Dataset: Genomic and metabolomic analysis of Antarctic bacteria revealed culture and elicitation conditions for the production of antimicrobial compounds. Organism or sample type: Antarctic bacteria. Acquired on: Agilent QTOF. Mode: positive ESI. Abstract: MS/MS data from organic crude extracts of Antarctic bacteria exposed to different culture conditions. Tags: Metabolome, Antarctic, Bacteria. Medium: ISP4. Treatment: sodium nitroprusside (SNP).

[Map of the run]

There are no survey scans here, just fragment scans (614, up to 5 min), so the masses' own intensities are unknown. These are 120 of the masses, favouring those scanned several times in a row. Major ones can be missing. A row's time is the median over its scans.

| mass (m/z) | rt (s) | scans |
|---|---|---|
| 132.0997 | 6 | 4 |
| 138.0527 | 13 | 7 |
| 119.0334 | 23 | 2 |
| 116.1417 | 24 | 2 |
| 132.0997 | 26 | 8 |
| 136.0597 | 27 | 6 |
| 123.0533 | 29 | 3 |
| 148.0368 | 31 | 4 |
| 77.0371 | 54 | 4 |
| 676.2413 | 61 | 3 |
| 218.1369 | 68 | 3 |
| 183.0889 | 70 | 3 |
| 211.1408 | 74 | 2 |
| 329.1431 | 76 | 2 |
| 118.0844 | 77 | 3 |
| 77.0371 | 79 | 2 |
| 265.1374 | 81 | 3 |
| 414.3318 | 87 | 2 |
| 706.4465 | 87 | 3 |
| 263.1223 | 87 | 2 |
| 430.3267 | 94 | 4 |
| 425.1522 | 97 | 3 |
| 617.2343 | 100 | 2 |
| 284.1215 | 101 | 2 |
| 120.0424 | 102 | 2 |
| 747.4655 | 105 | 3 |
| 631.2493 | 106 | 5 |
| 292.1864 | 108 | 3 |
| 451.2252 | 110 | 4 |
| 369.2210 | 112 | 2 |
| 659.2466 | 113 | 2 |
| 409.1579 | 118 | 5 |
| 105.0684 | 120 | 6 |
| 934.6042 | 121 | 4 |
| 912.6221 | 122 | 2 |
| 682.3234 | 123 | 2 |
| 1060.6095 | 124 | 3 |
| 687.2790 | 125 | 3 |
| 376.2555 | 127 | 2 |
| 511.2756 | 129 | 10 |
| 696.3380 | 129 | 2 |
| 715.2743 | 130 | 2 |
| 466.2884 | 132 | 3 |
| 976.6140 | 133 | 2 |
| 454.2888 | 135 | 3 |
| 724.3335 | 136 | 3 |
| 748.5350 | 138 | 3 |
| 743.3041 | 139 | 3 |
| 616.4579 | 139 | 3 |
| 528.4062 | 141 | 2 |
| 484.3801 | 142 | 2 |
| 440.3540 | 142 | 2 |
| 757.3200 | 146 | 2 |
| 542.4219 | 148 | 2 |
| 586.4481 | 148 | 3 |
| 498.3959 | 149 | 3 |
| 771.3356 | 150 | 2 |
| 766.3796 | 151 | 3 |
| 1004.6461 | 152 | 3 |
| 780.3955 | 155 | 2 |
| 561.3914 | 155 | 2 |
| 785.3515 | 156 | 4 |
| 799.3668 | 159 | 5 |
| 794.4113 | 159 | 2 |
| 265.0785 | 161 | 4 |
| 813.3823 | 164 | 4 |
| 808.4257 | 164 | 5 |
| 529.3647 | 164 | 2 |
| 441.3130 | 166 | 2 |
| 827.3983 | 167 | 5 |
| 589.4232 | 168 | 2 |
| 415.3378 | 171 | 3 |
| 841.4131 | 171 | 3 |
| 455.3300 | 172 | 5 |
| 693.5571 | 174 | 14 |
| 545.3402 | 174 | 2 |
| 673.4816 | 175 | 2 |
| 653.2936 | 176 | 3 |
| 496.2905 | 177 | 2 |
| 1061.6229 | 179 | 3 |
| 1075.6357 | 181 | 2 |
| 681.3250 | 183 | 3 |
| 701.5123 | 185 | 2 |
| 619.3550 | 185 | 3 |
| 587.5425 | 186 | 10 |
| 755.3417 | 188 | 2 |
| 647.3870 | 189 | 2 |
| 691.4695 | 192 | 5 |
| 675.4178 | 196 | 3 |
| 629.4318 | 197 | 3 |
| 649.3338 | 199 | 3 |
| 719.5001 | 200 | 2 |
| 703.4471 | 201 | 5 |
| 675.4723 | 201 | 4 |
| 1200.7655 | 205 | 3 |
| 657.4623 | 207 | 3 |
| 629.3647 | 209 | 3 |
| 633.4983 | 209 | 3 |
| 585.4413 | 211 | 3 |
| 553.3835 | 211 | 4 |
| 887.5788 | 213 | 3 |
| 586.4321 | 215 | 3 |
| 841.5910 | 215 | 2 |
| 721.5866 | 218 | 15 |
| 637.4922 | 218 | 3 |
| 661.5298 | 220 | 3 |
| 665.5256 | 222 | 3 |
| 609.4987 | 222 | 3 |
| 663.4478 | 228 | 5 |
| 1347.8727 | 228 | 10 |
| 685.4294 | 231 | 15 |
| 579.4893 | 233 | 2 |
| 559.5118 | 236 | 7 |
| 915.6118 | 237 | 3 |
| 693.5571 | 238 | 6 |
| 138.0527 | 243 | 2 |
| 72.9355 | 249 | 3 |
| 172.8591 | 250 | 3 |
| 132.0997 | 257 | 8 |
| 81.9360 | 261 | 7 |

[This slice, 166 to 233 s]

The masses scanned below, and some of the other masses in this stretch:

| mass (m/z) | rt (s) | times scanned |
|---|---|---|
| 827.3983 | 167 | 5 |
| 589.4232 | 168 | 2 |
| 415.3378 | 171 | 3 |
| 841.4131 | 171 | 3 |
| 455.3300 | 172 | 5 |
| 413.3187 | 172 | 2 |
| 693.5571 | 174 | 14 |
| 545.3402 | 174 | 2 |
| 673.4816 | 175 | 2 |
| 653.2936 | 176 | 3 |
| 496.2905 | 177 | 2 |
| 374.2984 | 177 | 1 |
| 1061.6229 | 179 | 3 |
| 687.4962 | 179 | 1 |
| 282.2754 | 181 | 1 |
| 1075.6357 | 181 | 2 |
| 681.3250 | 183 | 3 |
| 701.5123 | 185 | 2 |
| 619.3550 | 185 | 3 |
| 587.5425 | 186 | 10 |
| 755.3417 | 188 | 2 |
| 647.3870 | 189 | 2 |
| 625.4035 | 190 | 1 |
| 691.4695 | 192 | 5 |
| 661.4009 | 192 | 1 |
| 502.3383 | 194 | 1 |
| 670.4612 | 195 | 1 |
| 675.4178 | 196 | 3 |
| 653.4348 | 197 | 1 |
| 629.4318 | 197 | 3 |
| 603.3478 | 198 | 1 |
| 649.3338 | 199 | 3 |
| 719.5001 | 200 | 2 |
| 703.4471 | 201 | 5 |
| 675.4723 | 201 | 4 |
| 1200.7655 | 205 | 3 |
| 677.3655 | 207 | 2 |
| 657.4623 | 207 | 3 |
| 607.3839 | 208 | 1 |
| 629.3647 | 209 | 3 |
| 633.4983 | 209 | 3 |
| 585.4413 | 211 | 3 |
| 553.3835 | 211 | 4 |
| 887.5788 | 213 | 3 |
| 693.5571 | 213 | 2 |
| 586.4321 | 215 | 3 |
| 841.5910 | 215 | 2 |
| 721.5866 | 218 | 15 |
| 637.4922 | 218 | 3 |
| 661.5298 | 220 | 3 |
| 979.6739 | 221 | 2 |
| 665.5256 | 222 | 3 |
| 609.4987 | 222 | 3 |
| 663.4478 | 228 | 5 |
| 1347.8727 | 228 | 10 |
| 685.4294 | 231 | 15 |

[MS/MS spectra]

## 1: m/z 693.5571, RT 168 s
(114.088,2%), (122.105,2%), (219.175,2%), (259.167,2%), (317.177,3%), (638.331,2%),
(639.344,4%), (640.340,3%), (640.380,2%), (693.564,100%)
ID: Formula: undetermined. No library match.

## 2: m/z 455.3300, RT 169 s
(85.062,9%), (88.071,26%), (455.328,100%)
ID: Ion formula probably C24H48NaO6+. A better scan would help confirm this.

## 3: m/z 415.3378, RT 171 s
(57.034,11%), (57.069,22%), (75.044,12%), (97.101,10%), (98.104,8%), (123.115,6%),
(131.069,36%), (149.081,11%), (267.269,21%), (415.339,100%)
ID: C24H47O5+; most likely C24H46O5 as [M+H]+. No structure assigned. (p = 0.78)

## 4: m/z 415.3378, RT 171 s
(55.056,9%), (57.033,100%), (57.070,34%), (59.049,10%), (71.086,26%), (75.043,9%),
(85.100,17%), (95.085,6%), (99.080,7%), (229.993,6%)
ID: C24H47O5+; most likely C24H46O5 as [M+H]+. No structure assigned. (p = 0.91) Class: Glycerolipids. A better scan would help confirm this.

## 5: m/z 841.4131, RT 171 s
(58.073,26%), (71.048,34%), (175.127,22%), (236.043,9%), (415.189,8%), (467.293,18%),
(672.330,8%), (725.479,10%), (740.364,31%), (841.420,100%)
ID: Formula: undetermined. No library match.

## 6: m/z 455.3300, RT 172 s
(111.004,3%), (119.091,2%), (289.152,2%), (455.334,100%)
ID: Ion formula probably C24H48NaO6+. A better scan would help confirm this.

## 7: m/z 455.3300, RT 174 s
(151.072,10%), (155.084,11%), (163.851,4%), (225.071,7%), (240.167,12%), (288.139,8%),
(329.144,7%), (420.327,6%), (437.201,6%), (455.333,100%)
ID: Ion formula probably C24H48NaO6+. A better scan would help confirm this.

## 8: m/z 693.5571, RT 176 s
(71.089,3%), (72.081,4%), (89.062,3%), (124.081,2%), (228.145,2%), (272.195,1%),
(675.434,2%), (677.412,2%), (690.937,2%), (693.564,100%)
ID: Low-mass fragments fit 72.081 C4H10N+. Formula: undetermined. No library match.

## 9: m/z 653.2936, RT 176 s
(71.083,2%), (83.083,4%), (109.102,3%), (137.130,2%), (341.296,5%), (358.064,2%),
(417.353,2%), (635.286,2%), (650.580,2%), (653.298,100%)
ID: Mass differences fit H2O to 635.286. Low-mass fragments fit 109.102 C8H13+. Formula: undetermined. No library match.

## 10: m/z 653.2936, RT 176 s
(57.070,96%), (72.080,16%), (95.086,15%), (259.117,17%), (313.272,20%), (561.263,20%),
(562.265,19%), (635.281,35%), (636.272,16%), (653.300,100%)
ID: Level 4: C34H41FN4O8 | [M+H]+.

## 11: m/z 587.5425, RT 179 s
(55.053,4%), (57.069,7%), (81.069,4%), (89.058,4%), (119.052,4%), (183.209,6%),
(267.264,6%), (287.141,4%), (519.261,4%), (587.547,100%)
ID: Composition C36H72N2NaO2+; not identified further. Another ion of the same compound would help confirm this.

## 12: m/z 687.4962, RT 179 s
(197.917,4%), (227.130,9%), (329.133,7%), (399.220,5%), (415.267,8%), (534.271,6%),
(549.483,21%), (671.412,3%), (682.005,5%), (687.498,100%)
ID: Ion formula probably C38H72O8P+. Another ion of the same compound would help confirm this.

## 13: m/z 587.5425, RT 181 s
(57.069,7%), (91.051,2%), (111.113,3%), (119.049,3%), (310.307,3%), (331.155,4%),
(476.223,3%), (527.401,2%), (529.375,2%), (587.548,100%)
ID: Composition C36H72N2NaO2+; not identified further. Another ion of the same compound would help confirm this.

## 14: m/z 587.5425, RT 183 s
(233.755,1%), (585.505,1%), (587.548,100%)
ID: Composition C36H72N2NaO2+; not identified further. Another ion of the same compound would help confirm this.

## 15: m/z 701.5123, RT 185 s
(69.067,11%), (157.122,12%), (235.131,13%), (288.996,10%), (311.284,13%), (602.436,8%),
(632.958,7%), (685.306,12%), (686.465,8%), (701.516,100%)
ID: Ion formula probably C39H74O8P+. Another ion of the same compound would help confirm this.

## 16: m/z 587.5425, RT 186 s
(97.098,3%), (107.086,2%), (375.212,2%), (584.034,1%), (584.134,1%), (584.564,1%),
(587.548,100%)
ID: Composition C36H72N2NaO2+; not identified further. Another ion of the same compound would help confirm this.

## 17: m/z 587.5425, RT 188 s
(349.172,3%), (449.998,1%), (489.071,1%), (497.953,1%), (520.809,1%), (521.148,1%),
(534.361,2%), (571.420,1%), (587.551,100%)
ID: Composition C36H72N2NaO2+; not identified further. Another ion of the same compound would help confirm this.

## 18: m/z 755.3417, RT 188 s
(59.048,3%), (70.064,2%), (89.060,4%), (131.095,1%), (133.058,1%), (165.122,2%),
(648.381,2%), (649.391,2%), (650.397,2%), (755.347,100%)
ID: Low-mass fragments fit 89.060 C4H9O2+, 70.064 C4H8N+, 59.048 C3H7O+. Possible markers: 89.060 (polyethylene glycol unit), 70.064 (proline immonium). Formula: undetermined. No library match.

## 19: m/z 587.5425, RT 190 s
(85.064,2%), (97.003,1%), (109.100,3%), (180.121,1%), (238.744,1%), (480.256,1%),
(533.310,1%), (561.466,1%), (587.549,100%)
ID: Tentatively N-[2-(hexadecanoylamino)ethyl]octadecanamide, CCCCCCCCCCCCCCCCCC(=O)NCCNC(=O)CCCCCCCCCCCCCCC or a related isomer (C36H72N2O2, [M+Na]+). Another ion of the same compound would help confirm this. (p = 0.67)

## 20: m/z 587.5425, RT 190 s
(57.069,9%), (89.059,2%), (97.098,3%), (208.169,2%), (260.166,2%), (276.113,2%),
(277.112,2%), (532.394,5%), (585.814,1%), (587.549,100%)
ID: Composition C36H72N2NaO2+; not identified further. Another ion of the same compound would help confirm this.

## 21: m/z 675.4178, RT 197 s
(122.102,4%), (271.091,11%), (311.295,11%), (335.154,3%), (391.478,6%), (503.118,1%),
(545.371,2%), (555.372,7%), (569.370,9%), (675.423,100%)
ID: Ion formula probably C40H60NaO7+. A better scan would help confirm this.

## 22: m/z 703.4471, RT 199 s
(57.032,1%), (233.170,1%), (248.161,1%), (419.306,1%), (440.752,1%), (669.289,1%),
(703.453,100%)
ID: Ion formula probably C42H64NaO7+. A better scan would help confirm this.

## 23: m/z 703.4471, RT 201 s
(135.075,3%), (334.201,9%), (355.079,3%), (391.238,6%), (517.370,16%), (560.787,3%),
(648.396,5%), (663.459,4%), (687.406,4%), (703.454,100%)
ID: Ion formula probably C42H64NaO7+. A better scan would help confirm this.

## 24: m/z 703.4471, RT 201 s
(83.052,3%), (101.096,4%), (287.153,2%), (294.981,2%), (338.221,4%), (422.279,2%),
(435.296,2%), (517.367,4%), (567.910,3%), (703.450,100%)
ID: Ion formula probably C42H64NaO7+. A better scan would help confirm this.

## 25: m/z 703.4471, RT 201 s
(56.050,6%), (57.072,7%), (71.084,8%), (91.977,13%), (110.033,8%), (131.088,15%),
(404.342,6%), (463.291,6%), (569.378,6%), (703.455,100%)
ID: Ion formula probably C42H64NaO7+. A better scan would help confirm this.

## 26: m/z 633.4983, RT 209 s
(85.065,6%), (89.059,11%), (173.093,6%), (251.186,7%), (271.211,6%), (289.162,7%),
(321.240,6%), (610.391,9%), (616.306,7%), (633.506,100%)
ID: Low-mass fragments fit 89.059 C4H9O2+. Possible markers: 89.059 (polyethylene glycol unit). Formula: undetermined. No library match.

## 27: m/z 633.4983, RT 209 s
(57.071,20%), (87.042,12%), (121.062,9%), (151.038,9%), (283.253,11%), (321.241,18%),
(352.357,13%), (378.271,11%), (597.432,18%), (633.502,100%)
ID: Low-mass fragments fit 87.042 C4H7O2+, 57.071 C4H9+. Formula: undetermined. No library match.

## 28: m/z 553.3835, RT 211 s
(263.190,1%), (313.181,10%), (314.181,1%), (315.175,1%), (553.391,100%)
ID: C30H58NaO5S+; most likely C30H58O5S as [M+Na]+. No structure assigned. (p = 0.71).
Possible structures for C30H58O5S [M+Na]+ (probability):
Didodecyl 3,3'-sulphinylbispropionate, CCCCCCCCCCCCOC(=O)CC[S+]([O-])CCC(=O)OCCCCCCCCCCCC (0.37)
not listed (0.63)

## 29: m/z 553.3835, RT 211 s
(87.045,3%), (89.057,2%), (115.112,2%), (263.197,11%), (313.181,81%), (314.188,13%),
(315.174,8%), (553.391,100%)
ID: C30H58NaO5S+; most likely C30H58O5S as [M+Na]+. No structure assigned. (p = 0.71).
Possible structures for C30H58O5S [M+Na]+ (probability):
Didodecyl 3,3'-sulphinylbispropionate, CCCCCCCCCCCCOC(=O)CC[S+]([O-])CCC(=O)OCCCCCCCCCCCC (0.37)
not listed (0.63)

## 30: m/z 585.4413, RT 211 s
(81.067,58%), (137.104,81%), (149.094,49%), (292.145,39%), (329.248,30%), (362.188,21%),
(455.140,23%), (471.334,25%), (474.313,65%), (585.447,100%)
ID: Formula: undetermined. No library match.

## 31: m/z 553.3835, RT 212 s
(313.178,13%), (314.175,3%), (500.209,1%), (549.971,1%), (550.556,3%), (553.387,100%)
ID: Tentatively vitamin e succinate, Cc1c(C)c2c(c(C)c1OC(=O)CCC(=O)O)CCC(C)(CCCC(C)CCCC(C)CCCC(C)C)O2 or a related isomer (C33H54O5, [M+Na]+). (p = 0.63)

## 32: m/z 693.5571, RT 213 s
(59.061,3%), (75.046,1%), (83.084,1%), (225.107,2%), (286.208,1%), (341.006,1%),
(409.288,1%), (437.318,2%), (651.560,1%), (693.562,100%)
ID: Ion formula probably C40H78NaO7+. A better scan would help confirm this.

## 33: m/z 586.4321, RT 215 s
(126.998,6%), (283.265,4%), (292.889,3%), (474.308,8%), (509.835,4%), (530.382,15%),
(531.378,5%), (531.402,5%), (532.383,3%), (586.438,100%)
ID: C36H61NO3P+; most likely C36H60NO3P as [M+H]+. No structure assigned. (p = 0.77). Class: Benzene and substituted derivatives. A better scan would help confirm this.
Possible structures for C36H60NO3P [M+H]+ (probability):
CCCCN(CCCC)P(=O)(Oc1ccc(C(C)(C)C)cc1C(C)(C)C)Oc1ccc(C(C)(C)C)cc1C(C)(C)C (in silico) (0.09)
CC(C)(C)c1cc(C(C)(C)C)c(OP(N)(=O)Oc2c(C(C)(C)C)cc(C(C)(C)C)cc2C(C)(C)C)c(C(C)(C)C)c1 (in silico) (0.03)
not listed (0.88)

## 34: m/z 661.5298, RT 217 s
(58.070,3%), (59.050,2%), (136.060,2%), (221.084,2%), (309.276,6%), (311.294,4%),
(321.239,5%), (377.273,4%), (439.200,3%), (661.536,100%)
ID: Ion formula probably C39H74NaO6+. A better scan would help confirm this. (p = 0.72)

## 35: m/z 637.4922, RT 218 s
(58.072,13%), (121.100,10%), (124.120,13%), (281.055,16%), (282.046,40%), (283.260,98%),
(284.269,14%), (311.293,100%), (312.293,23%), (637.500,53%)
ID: Formula: undetermined. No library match.

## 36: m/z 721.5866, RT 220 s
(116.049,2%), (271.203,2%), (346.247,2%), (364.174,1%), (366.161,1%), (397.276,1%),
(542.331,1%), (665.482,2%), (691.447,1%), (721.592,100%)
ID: Low-mass fragments fit 116.049 C8H6N+. Formula: undetermined. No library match.

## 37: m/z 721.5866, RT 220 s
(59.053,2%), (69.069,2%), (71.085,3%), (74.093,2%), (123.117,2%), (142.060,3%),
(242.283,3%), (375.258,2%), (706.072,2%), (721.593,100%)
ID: Low-mass fragments fit 123.117 C9H15+, 71.085 C5H11+, 69.069 C5H9+. Formula: undetermined. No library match.

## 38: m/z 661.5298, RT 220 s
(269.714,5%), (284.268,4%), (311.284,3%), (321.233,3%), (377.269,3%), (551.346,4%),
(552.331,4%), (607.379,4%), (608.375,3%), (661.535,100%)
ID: Ion formula probably C39H74NaO6+. A better scan would help confirm this.

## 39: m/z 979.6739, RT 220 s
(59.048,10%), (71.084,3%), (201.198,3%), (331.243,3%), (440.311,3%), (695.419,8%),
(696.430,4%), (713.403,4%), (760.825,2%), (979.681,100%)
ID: Low-mass fragments fit 71.084 C5H11+, 59.048 C3H7O+. Formula: undetermined. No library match.

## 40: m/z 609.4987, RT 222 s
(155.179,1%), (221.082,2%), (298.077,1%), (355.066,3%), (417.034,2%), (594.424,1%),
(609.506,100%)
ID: Likely siloxane background ion. A better scan would help confirm this. (p = 0.93)

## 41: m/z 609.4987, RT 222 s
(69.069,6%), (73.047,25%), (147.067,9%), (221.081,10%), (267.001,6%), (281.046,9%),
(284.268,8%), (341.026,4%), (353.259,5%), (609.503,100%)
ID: Likely siloxane background ion. A better scan would help confirm this. (p = 0.93)

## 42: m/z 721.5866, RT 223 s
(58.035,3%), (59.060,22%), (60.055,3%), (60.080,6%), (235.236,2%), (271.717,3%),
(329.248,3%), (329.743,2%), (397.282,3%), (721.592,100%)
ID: Low-mass fragments fit 60.080 C3H10N+, 59.060 C2H7N2+. Formula: undetermined. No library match.

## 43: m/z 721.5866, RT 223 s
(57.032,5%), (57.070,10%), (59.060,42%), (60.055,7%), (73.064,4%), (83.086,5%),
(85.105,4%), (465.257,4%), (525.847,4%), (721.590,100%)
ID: Low-mass fragments fit 83.086 C6H11+, 59.060 C2H7N2+, 57.070 C4H9+, 57.032 C3H5O+. Formula: undetermined. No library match.

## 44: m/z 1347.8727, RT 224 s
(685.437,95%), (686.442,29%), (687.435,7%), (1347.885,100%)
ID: Composition C84H126NaO8P2+; not identified further. Another ion of the same compound would help confirm this. Much of the strong signal is not assigned to this ion.

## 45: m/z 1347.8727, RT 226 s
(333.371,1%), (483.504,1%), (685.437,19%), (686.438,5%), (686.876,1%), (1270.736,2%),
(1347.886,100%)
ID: Composition C84H126NaO8P2+; not identified further. Another ion of the same compound would help confirm this.

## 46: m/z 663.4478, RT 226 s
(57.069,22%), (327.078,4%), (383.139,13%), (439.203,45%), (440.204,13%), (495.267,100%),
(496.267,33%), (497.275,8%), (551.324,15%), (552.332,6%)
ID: Low-mass fragments fit 57.069 C4H9+. Formula: undetermined. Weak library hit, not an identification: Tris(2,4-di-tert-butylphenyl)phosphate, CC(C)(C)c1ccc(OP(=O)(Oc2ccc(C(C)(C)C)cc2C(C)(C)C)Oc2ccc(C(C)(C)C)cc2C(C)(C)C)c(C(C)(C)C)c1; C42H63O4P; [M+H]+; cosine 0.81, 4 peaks.

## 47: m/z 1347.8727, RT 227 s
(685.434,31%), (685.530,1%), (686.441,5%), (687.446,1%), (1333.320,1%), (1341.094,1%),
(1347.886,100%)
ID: Composition C84H126NaO8P2+; not identified further. Another ion of the same compound would help confirm this.

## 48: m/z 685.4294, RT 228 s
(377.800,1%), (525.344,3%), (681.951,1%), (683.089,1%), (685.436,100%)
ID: Likely Tris(2,4-di-tert-butylphenyl)phosphate, CC(C)(C)c1ccc(OP(=O)(Oc2ccc(C(C)(C)C)cc2C(C)(C)C)Oc2ccc(C(C)(C)C)cc2C(C)(C)C)c(C(C)(C)C)c1 (C42H63O4P, [M+Na]+). (p = 0.82) Class: Organic phosphoric acids and derivatives. Another ion of the same compound would help confirm this.

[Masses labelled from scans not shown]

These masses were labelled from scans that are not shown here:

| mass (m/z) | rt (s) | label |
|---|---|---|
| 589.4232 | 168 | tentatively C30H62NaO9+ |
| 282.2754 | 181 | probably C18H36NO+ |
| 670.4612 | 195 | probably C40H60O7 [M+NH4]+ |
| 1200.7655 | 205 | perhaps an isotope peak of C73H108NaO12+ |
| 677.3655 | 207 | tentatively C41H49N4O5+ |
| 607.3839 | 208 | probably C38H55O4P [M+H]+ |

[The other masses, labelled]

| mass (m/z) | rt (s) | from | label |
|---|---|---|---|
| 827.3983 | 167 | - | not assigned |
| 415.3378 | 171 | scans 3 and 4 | probably C24H46O5 [M+H]+ |
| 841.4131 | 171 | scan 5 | not assigned |
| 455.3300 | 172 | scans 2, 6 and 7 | tentatively C24H48NaO6+ |
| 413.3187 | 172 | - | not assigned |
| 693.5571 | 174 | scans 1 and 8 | not assigned |
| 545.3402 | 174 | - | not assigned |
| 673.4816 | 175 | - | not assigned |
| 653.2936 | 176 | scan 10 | probably C34H41FN4O8 [M+H]+ |
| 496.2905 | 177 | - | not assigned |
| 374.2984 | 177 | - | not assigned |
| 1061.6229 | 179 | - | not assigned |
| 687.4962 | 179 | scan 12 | tentatively C38H72O8P+ |
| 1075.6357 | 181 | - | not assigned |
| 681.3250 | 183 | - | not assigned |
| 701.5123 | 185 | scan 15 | tentatively C39H74O8P+ |
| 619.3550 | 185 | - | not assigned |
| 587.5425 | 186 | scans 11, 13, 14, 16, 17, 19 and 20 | tentatively N-[2-(hexadecanoylamino)ethyl]octadecanamide or an isomer, C36H72N2O2 [M+Na]+, usually a lab contaminant |
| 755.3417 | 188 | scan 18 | not assigned |
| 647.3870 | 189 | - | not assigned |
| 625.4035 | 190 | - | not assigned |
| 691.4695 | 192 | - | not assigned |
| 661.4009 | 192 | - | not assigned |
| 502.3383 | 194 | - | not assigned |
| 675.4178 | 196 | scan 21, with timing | probably [M+Na]+ of the molecule that gives 670.4612 (C40H60O7) |
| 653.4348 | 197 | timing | probably [M+H]+ of the molecule that gives 670.4612 (C40H60O7) |
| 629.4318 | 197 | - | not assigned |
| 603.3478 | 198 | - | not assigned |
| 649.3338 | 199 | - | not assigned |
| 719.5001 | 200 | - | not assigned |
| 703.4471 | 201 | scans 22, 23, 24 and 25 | tentatively C42H64NaO7+ |
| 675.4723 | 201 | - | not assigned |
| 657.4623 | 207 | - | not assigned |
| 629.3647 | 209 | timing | probably [M+Na]+ of the molecule that gives 607.3839 (C38H55O4P) |
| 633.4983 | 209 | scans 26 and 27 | not assigned |
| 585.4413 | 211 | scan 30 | not assigned |
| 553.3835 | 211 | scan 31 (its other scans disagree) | tentatively vitamin e succinate or an isomer, C33H54O5 [M+Na]+ |
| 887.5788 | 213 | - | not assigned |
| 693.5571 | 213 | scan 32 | tentatively C40H78NaO7+ |
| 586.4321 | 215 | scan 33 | probably C36H60NO3P [M+H]+ |
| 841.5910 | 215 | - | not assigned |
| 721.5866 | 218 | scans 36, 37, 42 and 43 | not assigned |
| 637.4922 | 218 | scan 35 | not assigned |
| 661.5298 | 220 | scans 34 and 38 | tentatively C39H74NaO6+ |
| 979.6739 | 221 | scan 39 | not assigned |
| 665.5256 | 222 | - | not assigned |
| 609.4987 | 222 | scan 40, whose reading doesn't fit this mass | not assigned |
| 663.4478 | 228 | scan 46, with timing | probably [M+H]+ of the molecule that gives 685.4294 (likely Tris(2,4-di-tert-butylphenyl)phosphate), usually a lab contaminant |
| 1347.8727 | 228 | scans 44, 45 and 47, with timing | probably [2M+Na]+ of the molecule that gives 685.4294 (likely Tris(2,4-di-tert-butylphenyl)phosphate), usually a lab contaminant |
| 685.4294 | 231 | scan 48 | likely Tris(2,4-di-tert-butylphenyl)phosphate, C42H63O4P [M+Na]+, usually a lab contaminant |

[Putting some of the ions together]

- At 195 s, 3 masses probably come from one molecule, C40H60O7: 670.4612 [M+NH4]+, 653.4348 [M+H]+ and 675.4178 [M+Na]+.
- At 208 s, 2 masses probably come from one molecule, C38H55O4P: 607.3839 [M+H]+ and 629.3647 [M+Na]+.
- At 231 s, 3 masses probably come from one molecule, likely Tris(2,4-di-tert-butylphenyl)phosphate (C42H63O4P), usually a lab contaminant: 685.4294 [M+Na]+, 663.4478 [M+H]+ and 1347.8727 [2M+Na]+.